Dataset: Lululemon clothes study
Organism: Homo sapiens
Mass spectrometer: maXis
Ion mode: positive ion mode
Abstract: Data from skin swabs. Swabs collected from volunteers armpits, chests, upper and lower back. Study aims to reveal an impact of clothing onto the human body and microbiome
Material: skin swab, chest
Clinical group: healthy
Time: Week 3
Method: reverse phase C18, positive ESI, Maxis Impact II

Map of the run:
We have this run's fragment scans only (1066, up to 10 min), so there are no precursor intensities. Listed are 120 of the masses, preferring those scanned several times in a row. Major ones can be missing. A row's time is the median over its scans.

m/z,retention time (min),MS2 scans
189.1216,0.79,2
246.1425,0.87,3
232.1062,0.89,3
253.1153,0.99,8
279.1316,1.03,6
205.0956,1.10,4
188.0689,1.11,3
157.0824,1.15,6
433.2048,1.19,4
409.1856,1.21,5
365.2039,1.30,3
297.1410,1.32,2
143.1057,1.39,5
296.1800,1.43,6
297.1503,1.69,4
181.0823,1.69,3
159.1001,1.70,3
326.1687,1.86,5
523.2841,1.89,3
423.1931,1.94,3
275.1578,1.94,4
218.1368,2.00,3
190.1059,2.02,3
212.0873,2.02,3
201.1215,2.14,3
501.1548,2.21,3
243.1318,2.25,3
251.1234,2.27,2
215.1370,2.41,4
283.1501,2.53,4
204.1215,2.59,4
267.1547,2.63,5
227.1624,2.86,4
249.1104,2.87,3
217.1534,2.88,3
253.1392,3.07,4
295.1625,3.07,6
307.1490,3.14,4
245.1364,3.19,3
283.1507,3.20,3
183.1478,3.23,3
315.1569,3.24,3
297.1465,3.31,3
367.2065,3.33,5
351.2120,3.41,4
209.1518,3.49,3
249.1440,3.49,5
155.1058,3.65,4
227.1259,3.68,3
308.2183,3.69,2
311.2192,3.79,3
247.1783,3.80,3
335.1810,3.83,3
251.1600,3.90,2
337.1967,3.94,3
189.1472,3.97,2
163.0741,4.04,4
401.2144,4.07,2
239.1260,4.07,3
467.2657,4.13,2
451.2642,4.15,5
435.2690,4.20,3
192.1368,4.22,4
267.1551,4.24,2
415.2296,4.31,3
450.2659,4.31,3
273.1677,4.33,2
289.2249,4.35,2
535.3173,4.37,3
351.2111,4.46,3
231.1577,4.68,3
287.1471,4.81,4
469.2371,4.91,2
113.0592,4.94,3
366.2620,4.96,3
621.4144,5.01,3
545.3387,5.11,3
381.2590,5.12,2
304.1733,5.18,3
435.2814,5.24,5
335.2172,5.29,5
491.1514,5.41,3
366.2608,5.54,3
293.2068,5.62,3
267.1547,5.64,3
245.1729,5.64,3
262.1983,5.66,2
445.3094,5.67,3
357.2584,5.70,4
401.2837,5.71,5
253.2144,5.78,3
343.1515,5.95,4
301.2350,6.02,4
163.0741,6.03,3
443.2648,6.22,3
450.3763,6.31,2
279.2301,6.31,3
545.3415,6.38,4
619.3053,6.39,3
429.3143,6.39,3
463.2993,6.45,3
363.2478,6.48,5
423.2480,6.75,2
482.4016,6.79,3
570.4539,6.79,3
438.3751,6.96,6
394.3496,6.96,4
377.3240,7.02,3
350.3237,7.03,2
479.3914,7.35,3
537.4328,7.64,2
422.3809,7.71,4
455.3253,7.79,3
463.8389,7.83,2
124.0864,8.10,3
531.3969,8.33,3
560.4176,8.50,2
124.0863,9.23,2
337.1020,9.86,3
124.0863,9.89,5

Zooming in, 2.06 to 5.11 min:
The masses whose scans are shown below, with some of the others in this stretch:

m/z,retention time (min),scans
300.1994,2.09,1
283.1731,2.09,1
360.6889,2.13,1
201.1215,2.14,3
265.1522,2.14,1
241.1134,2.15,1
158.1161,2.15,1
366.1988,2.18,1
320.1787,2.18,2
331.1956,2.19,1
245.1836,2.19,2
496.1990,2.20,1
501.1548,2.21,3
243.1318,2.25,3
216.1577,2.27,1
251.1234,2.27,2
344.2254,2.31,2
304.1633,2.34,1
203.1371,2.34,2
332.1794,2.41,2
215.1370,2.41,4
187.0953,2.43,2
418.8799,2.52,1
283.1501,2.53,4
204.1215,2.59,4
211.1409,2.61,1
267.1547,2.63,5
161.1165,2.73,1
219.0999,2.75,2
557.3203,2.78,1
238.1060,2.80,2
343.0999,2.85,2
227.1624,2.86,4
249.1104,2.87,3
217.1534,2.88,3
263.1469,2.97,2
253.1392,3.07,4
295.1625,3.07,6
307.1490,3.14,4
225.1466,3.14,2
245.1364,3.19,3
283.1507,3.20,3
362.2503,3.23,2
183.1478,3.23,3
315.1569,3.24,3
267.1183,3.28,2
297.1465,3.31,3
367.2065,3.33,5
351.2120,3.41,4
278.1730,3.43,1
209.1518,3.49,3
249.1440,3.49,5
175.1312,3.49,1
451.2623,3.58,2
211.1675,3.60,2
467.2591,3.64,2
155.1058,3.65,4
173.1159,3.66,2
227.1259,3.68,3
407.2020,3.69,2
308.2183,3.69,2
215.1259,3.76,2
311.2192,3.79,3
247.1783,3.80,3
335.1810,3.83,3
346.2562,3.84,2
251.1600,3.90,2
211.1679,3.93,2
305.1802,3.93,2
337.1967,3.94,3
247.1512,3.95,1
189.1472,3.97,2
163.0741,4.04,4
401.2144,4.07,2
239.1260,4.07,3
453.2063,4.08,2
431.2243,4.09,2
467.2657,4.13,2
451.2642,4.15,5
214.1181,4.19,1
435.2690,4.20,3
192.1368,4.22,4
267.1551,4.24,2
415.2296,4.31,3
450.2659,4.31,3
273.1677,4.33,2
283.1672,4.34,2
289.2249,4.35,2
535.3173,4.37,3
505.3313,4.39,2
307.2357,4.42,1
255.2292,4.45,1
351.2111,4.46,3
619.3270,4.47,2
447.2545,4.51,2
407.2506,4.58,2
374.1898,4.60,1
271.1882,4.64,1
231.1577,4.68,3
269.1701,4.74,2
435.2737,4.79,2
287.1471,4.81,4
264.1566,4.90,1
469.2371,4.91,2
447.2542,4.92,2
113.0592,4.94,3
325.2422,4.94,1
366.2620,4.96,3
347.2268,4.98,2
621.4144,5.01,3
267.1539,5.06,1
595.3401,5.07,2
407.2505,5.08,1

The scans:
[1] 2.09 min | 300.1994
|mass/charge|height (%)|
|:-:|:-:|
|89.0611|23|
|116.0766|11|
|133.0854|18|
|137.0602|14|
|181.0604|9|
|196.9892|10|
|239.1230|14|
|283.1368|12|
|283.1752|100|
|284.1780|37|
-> [M+NH4]+ of C12H26O7, probably Hexaethylene glycol, OCCOCCOCCOCCOCCOCCO. A better scan would help confirm this.
Peak assignments:
  283.1752 = C12H27O7+ (loss of NH3)
  137.0602 = C8H9O2+
  133.0854 = C6H13O3+
  89.0611 = C4H9O2+
Structure candidates for C12H26O7 [M+NH4]+, most likely first:
  Hexaethylene glycol, OCCOCCOCCOCCOCCOCCO 0.77
  something else 0.23

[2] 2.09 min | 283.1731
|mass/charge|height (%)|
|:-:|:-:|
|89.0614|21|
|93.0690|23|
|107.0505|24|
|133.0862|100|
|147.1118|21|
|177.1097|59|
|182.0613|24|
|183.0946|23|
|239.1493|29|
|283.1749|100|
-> Elutes with scan 1, and together they fit one molecule, C12H26O7, as [M+NH4]+ there and [M+H]+ here. So this ion is probably C12H27O7+.

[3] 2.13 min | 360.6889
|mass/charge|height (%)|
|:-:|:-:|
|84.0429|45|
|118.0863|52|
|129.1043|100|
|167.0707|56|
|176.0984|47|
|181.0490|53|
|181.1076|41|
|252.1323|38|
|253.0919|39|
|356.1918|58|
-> Low-mass fragments fit 118.0863 C5H12NO2+.

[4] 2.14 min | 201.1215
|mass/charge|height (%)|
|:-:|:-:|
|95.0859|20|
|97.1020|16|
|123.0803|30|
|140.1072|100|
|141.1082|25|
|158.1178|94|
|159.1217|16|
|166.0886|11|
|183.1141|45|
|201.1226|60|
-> C9H17N2O3+; most likely C9H16N2O3 as [M+H]+. No structure assigned.
Peak assignments:
  201.1226 = precursor
  183.1141 = C9H15N2O2+ (loss of H2O)
  158.1178 = C8H16NO2+ (loss of HNCO)
  140.1072 = C8H14NO+ (loss of CH3NO2)
  123.0803 = C8H11O+ (loss of CH6N2O2)
  97.1020 = C7H13+
  95.0859 = C7H11+

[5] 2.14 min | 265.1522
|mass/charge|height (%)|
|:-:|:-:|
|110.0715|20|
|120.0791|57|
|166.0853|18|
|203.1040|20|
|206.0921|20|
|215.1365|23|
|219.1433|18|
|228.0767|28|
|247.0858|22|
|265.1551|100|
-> Tentative composition C14H21N2O3+. A better scan would help confirm this.

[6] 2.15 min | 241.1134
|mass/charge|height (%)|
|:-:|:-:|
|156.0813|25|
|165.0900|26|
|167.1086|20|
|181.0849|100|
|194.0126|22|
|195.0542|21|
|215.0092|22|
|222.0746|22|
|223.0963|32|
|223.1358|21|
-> No annotation.

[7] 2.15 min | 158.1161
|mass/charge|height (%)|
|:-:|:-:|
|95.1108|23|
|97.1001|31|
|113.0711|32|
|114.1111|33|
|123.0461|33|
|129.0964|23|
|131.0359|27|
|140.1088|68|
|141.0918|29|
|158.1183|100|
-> Tentative composition C8H16NO2+.

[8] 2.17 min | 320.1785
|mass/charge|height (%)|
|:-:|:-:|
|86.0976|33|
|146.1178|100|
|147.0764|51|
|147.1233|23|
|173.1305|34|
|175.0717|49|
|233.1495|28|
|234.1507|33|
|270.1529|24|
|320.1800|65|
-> C13H26N3O6+; most likely C13H25N3O6 as [M+H]+. No structure assigned. A better scan would help confirm this.
Peak assignments:
  320.1800 = precursor
  233.1495 = C10H21N2O4+ (loss of C3H5NO2)
  175.0717 = C6H11N2O4+
  173.1305 = C8H17N2O2+
  147.0764 = C5H11N2O3+
  146.1178 = C7H16NO2+
  86.0976 = C5H12N+
Structure candidates for C13H25N3O6 [M+H]+, most likely first:
  COC(=O)C(CC(C)C)NC(=O)C(CO)NC(=O)C(N)CO (in silico) 0.14
  something else 0.86

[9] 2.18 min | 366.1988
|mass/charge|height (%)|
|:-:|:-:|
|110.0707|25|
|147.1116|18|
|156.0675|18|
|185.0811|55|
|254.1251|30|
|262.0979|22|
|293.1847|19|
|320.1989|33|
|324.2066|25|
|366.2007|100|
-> Not annotated.

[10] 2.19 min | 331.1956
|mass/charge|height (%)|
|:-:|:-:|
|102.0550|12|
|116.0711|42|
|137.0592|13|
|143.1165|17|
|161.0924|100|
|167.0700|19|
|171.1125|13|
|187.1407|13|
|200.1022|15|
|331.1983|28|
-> Low-mass fragments fit 116.0711 C5H10NO2+, 102.0550 C4H8NO2+.

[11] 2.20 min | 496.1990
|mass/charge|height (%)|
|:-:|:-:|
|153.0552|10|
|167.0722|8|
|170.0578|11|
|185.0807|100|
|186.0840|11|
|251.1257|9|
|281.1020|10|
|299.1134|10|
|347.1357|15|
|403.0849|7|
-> Tentative composition C20H34NO13+.
Peak assignments:
  347.1357 = C15H23O9+
  299.1134 = C14H19O7+
  251.1257 = C14H19O4+
  185.0807 = C9H13O4+
  153.0552 = C8H9O3+

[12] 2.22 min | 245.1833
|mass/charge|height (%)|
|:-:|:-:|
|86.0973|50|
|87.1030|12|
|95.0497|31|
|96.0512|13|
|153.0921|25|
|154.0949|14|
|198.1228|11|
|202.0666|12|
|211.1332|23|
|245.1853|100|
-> The ion is C12H25N2O3+. A better scan would help confirm this.

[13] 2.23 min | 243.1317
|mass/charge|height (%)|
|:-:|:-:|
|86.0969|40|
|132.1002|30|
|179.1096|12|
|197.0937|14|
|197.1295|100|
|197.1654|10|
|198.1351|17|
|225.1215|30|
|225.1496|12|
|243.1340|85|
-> Tentative composition C11H19N2O4+. Likely class: Carboxylic acids and derivatives.
Peak assignments:
  243.1340 = precursor
  225.1215 = C11H17N2O3+ (loss of H2O)
  197.1295 = C10H17N2O2+ (loss of CH2O2)
  197.0937 = C9H13N2O3+ (loss of C2H6O)
  132.1002 = C6H14NO2+
  86.0969 = C5H12N+
Structure candidates for C11H18N2O4 [M+H]+, most likely first:
  Pyroglutamylleucine, CC(C)CC(NC(=O)C1CCC(=O)N1)C(=O)O 0.38
  PyroglutamylIsoleucine, CCC(C)C(NC(=O)C1CCC(=O)N1)C(=O)O 0.05
  something else 0.57

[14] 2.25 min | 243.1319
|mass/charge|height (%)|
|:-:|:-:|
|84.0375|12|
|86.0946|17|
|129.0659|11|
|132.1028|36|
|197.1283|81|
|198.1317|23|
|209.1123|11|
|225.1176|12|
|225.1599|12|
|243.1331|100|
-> C11H19N2O4+; most likely C11H18N2O4 as [M+H]+. No structure assigned. Likely class: Carboxylic acids and derivatives. A better scan would help confirm this.
Peak assignments:
  243.1331 = precursor
  197.1283 = C10H17N2O2+ (loss of CH2O2)
  132.1028 = C6H14NO2+
  129.0659 = C5H9N2O2+
  86.0946 = C5H12N+
Structure candidates for C11H18N2O4 [M+H]+, most likely first:
  Pyroglutamylleucine, CC(C)CC(NC(=O)C1CCC(=O)N1)C(=O)O 0.31
  PyroglutamylIsoleucine, CCC(C)C(NC(=O)C1CCC(=O)N1)C(=O)O 0.09
  2-[(5-oxopyrrolidine-2-carbonyl)amino]hexanoic acid, CCCCC(NC(=O)C1CCC(=O)N1)C(=O)O 0.03
  something else 0.57

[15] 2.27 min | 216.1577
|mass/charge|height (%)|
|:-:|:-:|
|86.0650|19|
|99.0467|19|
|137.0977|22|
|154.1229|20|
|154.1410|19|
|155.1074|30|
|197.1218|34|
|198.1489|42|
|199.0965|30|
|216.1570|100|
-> Tentative composition C11H22NO3+.

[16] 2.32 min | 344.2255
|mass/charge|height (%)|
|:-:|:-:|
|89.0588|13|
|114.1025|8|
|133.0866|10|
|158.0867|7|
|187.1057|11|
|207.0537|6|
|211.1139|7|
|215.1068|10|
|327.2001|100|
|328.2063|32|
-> [M+NH4]+ of C14H30O8, probably heptaethylene glycol, OCCOCCOCCOCCOCCOCCOCCO. A better scan would help confirm this.
Peak assignments:
  327.2001 = C14H31O8+ (loss of NH3)
  133.0866 = C6H13O3+
  89.0588 = C4H9O2+
Structure candidates for C14H30O8 [M+NH4]+, most likely first:
  heptaethylene glycol, OCCOCCOCCOCCOCCOCCOCCO 0.85
  something else 0.15

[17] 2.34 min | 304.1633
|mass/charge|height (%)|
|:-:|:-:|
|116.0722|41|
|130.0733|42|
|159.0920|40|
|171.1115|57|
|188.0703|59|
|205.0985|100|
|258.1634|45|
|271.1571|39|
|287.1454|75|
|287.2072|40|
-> [M+H]+ of C16H21N3O3; a weak lead is Val-trp, CC(C)C(N)C(=O)NC(Cc1c[nH]c2ccccc12)C(=O)O or something close to it. A better scan would help confirm this.
Peak assignments:
  205.0985 = C11H13N2O2+ (loss of C5H9NO)
  188.0703 = C11H10NO2+
  171.1115 = C8H15N2O2+
  159.0920 = C10H11N2+
  116.0722 = C5H10NO2+
Structure candidates for C16H21N3O3 [M+H]+, most likely first:
  Val-trp, CC(C)C(N)C(=O)NC(Cc1c[nH]c2ccccc12)C(=O)O 0.27
  2-(2-aminopentanoylamino)-3-(1H-indol-3-yl)propanoic acid, CCCC(N)C(=O)NC(Cc1c[nH]c2ccccc12)C(=O)O 0.06
  something else 0.67

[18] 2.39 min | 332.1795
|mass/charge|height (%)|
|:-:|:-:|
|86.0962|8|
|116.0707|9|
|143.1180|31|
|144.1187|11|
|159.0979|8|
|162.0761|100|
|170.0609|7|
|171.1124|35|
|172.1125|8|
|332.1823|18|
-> Tentative composition C14H26N3O6+. A better scan would help confirm this.
Peak assignments:
  332.1823 = precursor
  172.1125 = C12H14N+
  171.1124 = C8H15N2O2+
  170.0609 = C11H8NO+
  162.0761 = C6H12NO4+
  143.1180 = C7H15N2O+
  116.0707 = C5H10NO2+
  86.0962 = C5H12N+

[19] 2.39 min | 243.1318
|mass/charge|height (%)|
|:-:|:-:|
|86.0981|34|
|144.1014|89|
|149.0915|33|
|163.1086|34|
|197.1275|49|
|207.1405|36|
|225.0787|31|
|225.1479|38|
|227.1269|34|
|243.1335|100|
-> The ion is C11H19N2O4+. A better scan would help confirm this.

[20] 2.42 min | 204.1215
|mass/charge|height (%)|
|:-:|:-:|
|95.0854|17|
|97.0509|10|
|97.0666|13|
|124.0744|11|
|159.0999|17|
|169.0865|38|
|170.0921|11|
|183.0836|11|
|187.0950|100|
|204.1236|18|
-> C9H18NO4+; most likely C9H14O4 as [M+NH4]+. No structure assigned. A better scan would help confirm this.
Peak assignments:
  204.1236 = precursor
  187.0950 = C9H15O4+ (loss of NH3)
  169.0865 = C9H13O3+ (loss of H2O + NH3)
  159.0999 = C8H15O3+ (loss of CH3NO)
  97.0666 = C6H9O+
  95.0854 = C7H11+
Structure candidates for C9H14O4 [M+NH4]+, most likely first:
  5-(2-Methylpropyl)tetrahydro-2-oxo-3-furancarboxylic acid, CC(C)CC1CC(C(=O)O)C(=O)O1 0.11
  5-Butyltetrahydro-2-oxo-3-furancarboxylic acid, CCCCC1CC(C(=O)O)C(=O)O1 0.04
  3-(Carboxymethyl)-2,2-dimethylcyclobutanecarboxylic acid, CC1(C)C(CC(=O)O)CC1C(=O)O 0.03
  4-butyl-5-oxooxolane-2-carboxylic acid, CCCCC1CC(C(=O)O)OC1=O 0.03
  something else 0.79

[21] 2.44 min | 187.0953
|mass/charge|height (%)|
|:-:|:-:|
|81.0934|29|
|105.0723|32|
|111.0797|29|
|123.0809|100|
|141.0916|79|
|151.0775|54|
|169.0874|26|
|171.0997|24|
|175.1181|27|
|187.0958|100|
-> C9H15O4+; most likely C9H14O4 as [M+H]+. No structure assigned.

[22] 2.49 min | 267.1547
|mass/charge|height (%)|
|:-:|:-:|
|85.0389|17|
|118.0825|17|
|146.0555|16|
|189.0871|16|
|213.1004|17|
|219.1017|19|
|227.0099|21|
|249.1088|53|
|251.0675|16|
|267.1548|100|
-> Low-mass fragments fit 85.0389 C3H5N2O+.

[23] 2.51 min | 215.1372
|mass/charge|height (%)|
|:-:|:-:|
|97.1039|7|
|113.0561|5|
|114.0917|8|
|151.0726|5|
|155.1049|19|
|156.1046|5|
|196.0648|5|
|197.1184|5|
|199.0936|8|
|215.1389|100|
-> The ion is C10H19N2O3+. A better scan would help confirm this.

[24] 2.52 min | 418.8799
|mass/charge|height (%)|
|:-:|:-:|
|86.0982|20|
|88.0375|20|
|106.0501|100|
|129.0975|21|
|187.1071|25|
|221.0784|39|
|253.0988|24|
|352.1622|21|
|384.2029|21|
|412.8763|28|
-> Low-mass fragments fit 88.0375 C3H6NO2+, 86.0982 C5H12N+.

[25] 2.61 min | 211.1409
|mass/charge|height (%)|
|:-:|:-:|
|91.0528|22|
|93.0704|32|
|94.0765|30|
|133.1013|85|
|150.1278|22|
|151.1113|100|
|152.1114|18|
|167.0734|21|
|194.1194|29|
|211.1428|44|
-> Unassigned.

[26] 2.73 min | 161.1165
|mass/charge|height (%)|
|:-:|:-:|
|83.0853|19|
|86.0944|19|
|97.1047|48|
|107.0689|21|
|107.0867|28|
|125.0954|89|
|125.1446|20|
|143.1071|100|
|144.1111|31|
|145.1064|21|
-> Neutral losses: H2O to 143.1071, 2 H2O to 125.0954. Low-mass fragments fit 107.0689 C4H11O3+, 83.0853 C6H11+.

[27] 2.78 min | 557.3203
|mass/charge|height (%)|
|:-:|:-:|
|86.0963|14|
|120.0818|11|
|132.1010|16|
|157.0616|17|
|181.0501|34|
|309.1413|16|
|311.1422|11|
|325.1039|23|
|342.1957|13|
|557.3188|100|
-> Low-mass fragments fit 86.0963 C5H12N+.

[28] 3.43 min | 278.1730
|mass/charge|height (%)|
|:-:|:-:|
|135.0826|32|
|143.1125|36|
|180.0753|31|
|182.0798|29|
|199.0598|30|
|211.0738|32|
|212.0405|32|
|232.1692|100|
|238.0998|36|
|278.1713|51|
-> Neutral losses: CH2O2 to 232.1692.

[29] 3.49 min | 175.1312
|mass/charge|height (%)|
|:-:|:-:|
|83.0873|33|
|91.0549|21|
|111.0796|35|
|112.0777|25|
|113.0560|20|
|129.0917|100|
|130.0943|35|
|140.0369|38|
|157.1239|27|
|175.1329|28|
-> Tentative composition C9H19O3+. A better scan would help confirm this.
Peak assignments:
  175.1329 = precursor
  157.1239 = C9H17O2+ (loss of H2O)
  129.0917 = C7H13O2+ (loss of C2H6O)
  111.0796 = C7H11O+
  91.0549 = C7H7+
  83.0873 = C6H11+ (loss of C3H8O3)

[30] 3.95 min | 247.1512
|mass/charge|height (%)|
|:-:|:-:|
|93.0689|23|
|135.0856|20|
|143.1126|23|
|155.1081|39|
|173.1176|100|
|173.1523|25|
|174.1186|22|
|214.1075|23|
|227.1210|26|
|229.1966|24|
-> Tentative composition C12H23O5+. A better scan would help confirm this.

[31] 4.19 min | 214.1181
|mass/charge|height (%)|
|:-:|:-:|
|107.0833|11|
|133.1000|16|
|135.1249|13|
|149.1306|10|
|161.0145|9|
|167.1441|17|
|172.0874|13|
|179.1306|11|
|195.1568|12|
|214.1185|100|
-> Tentative composition C12H17NNaO+. Another ion of the same compound would help confirm this.

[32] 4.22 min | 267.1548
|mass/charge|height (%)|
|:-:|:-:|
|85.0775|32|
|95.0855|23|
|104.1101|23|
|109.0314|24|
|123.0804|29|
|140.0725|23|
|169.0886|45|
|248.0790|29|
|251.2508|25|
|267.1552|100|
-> Low-mass fragments fit 85.0775 C4H9N2+.

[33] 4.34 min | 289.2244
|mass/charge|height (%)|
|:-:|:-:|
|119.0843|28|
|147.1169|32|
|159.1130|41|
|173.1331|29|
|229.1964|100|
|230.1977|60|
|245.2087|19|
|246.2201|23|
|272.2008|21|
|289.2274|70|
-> Neutral losses: HNCO to 246.2201.

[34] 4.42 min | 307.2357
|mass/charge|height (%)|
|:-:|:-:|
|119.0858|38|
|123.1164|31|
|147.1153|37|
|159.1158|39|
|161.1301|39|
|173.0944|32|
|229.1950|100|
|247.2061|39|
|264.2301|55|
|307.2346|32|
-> Neutral losses: HNCO to 264.2301. Formula candidates: C18H31N2O2+ 0.62. If C18H31N2O2+: assigned ions: 264.2301 C17H30NO+, 247.2061 C17H27O+, 229.1950 C17H25+, 161.1301 C7H17N2O2+, 159.1158 C12H15+, 147.1153 C11H15+, 123.1164 C9H15+, 119.0858 C9H11+.

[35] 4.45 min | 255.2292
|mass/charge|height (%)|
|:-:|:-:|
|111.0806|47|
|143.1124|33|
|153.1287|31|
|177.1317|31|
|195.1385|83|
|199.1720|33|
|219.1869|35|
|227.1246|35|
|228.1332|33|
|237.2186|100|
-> The ion is C16H31O2+. A better scan would help confirm this. Some main peaks are unassigned, so the spectrum may be mixed.

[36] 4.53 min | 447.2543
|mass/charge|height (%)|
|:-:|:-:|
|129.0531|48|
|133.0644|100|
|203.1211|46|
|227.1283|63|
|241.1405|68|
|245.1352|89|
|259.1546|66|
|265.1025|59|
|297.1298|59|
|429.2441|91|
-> Tentative composition C22H39O9+. A better scan would help confirm this. Some main peaks are unassigned, so the spectrum may be mixed.

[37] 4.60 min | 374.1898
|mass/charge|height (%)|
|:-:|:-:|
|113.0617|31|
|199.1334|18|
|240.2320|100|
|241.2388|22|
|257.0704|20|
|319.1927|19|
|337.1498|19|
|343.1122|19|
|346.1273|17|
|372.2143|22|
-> Not annotated.

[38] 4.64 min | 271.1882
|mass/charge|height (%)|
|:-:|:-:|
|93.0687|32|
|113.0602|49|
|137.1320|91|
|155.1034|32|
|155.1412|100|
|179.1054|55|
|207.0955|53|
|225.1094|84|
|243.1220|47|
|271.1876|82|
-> No confident match or formula.

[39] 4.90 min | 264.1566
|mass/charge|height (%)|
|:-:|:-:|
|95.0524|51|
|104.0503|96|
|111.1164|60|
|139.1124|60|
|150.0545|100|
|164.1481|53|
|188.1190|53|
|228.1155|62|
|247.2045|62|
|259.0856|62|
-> Low-mass fragments fit 111.1164 C8H15+.

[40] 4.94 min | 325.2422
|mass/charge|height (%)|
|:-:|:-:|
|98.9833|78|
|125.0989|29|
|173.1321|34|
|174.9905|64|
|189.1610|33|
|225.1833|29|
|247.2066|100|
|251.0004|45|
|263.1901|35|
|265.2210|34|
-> Neutral losses: C2H4O2 to 265.2210.

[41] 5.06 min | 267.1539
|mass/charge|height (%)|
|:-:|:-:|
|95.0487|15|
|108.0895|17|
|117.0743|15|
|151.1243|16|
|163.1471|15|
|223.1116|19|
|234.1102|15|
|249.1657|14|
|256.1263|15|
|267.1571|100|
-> Low-mass fragments fit 151.1243 C9H15N2+.

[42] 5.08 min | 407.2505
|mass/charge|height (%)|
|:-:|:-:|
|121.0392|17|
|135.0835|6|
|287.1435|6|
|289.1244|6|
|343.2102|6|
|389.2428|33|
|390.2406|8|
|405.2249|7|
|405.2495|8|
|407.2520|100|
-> Neutral losses: H2O to 389.2428.

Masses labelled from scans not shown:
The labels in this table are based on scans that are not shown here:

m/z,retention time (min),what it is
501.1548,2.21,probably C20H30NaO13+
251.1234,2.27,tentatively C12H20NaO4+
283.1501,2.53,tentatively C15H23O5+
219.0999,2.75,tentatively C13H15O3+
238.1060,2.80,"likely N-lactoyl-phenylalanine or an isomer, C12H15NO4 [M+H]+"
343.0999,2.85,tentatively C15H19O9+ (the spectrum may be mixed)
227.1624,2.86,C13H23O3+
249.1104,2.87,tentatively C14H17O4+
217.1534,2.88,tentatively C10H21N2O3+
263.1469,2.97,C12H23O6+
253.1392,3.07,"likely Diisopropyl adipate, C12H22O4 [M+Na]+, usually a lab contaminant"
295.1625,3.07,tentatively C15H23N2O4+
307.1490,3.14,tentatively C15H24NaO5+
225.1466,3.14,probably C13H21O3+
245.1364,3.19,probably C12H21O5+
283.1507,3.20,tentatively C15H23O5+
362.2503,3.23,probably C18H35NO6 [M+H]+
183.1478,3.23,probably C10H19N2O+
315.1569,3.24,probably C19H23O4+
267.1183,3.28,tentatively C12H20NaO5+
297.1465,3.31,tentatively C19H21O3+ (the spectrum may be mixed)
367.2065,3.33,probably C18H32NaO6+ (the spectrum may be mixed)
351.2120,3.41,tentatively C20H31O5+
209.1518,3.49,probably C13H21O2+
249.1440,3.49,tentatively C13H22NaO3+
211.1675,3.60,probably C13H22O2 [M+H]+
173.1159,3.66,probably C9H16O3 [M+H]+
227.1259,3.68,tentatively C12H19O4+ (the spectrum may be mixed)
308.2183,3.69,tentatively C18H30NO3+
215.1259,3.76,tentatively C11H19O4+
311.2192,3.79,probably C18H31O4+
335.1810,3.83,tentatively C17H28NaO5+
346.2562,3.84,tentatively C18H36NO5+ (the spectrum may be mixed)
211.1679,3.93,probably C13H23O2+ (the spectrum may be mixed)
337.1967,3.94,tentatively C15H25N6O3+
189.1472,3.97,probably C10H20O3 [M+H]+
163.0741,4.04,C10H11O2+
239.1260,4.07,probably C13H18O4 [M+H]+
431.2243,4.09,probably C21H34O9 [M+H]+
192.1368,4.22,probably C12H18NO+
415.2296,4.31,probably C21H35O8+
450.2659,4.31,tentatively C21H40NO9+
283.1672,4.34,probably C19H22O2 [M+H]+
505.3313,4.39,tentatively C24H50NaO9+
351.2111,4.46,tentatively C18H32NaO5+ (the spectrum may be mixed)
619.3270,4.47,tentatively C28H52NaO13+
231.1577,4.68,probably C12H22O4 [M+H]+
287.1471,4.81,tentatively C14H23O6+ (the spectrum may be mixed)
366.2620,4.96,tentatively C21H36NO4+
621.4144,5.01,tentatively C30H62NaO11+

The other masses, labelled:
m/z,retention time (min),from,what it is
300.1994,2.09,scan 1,"likely Hexaethylene glycol, C12H26O7 [M+NH4]+, usually a lab contaminant"
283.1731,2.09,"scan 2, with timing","probably [M+H]+ of the molecule that gives 300.1994 (likely Hexaethylene glycol), usually a lab contaminant"
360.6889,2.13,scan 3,no label
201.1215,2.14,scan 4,probably C9H16N2O3 [M+H]+
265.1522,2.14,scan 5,tentatively C14H21N2O3+
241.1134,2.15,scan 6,no label
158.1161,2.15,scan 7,tentatively C8H16NO2+
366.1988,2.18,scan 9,no label
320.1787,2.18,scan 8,probably C13H25N3O6 [M+H]+
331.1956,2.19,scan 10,no label
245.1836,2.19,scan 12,probably C12H25N2O3+
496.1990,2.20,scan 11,tentatively C20H34NO13+
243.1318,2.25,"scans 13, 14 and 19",probably C11H18N2O4 [M+H]+
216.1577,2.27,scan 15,tentatively C11H22NO3+
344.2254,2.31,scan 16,"likely heptaethylene glycol, C14H30O8 [M+NH4]+, usually a lab contaminant"
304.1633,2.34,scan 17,"tentatively Val-trp or an isomer, C16H21N3O3 [M+H]+"
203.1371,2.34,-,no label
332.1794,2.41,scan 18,tentatively C14H26N3O6+
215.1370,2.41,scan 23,probably C10H19N2O3+
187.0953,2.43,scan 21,probably C9H14O4 [M+H]+
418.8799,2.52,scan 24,no label
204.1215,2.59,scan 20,probably C9H14O4 [M+NH4]+
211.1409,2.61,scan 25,no label
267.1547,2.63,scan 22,no label
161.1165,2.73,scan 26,no label
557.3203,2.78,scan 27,no label
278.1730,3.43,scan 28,no label
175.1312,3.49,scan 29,tentatively C9H19O3+
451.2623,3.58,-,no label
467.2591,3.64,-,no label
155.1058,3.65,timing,probably [M+H-H2O]+ of the molecule that gives 173.1159 (C9H16O3)
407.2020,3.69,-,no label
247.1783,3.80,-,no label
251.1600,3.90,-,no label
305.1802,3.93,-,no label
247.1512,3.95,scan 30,tentatively C12H23O5+
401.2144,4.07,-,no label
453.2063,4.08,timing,probably [M+Na]+ of the molecule that gives 431.2243 (C21H34O9)
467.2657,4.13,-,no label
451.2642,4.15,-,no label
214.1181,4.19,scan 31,tentatively C12H17NNaO+
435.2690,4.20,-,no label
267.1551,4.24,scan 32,no label
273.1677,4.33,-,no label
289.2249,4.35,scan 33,no label
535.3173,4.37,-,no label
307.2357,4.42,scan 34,no label
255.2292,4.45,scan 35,probably C16H31O2+ (the spectrum may be mixed)
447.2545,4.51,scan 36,tentatively C22H39O9+ (the spectrum may be mixed)
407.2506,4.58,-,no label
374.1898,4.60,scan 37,no label
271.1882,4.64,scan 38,no label
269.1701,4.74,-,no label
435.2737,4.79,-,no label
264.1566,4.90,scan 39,no label
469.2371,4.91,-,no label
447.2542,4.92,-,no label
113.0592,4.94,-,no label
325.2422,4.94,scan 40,no label
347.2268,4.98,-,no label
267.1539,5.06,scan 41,no label
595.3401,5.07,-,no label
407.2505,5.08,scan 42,no label

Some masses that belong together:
- At 2.09 min, 2 masses probably come from one molecule, likely Hexaethylene glycol (C12H26O7), usually a lab contaminant: 300.1994 [M+NH4]+ and 283.1731 [M+H]+.
- At 3.66 min, 2 masses probably come from one molecule, C9H16O3: 173.1159 [M+H]+ and 155.1058 [M+H-H2O]+.
- At 4.09 min, 2 masses probably come from one molecule, C21H34O9: 431.2243 [M+H]+ and 453.2063 [M+Na]+.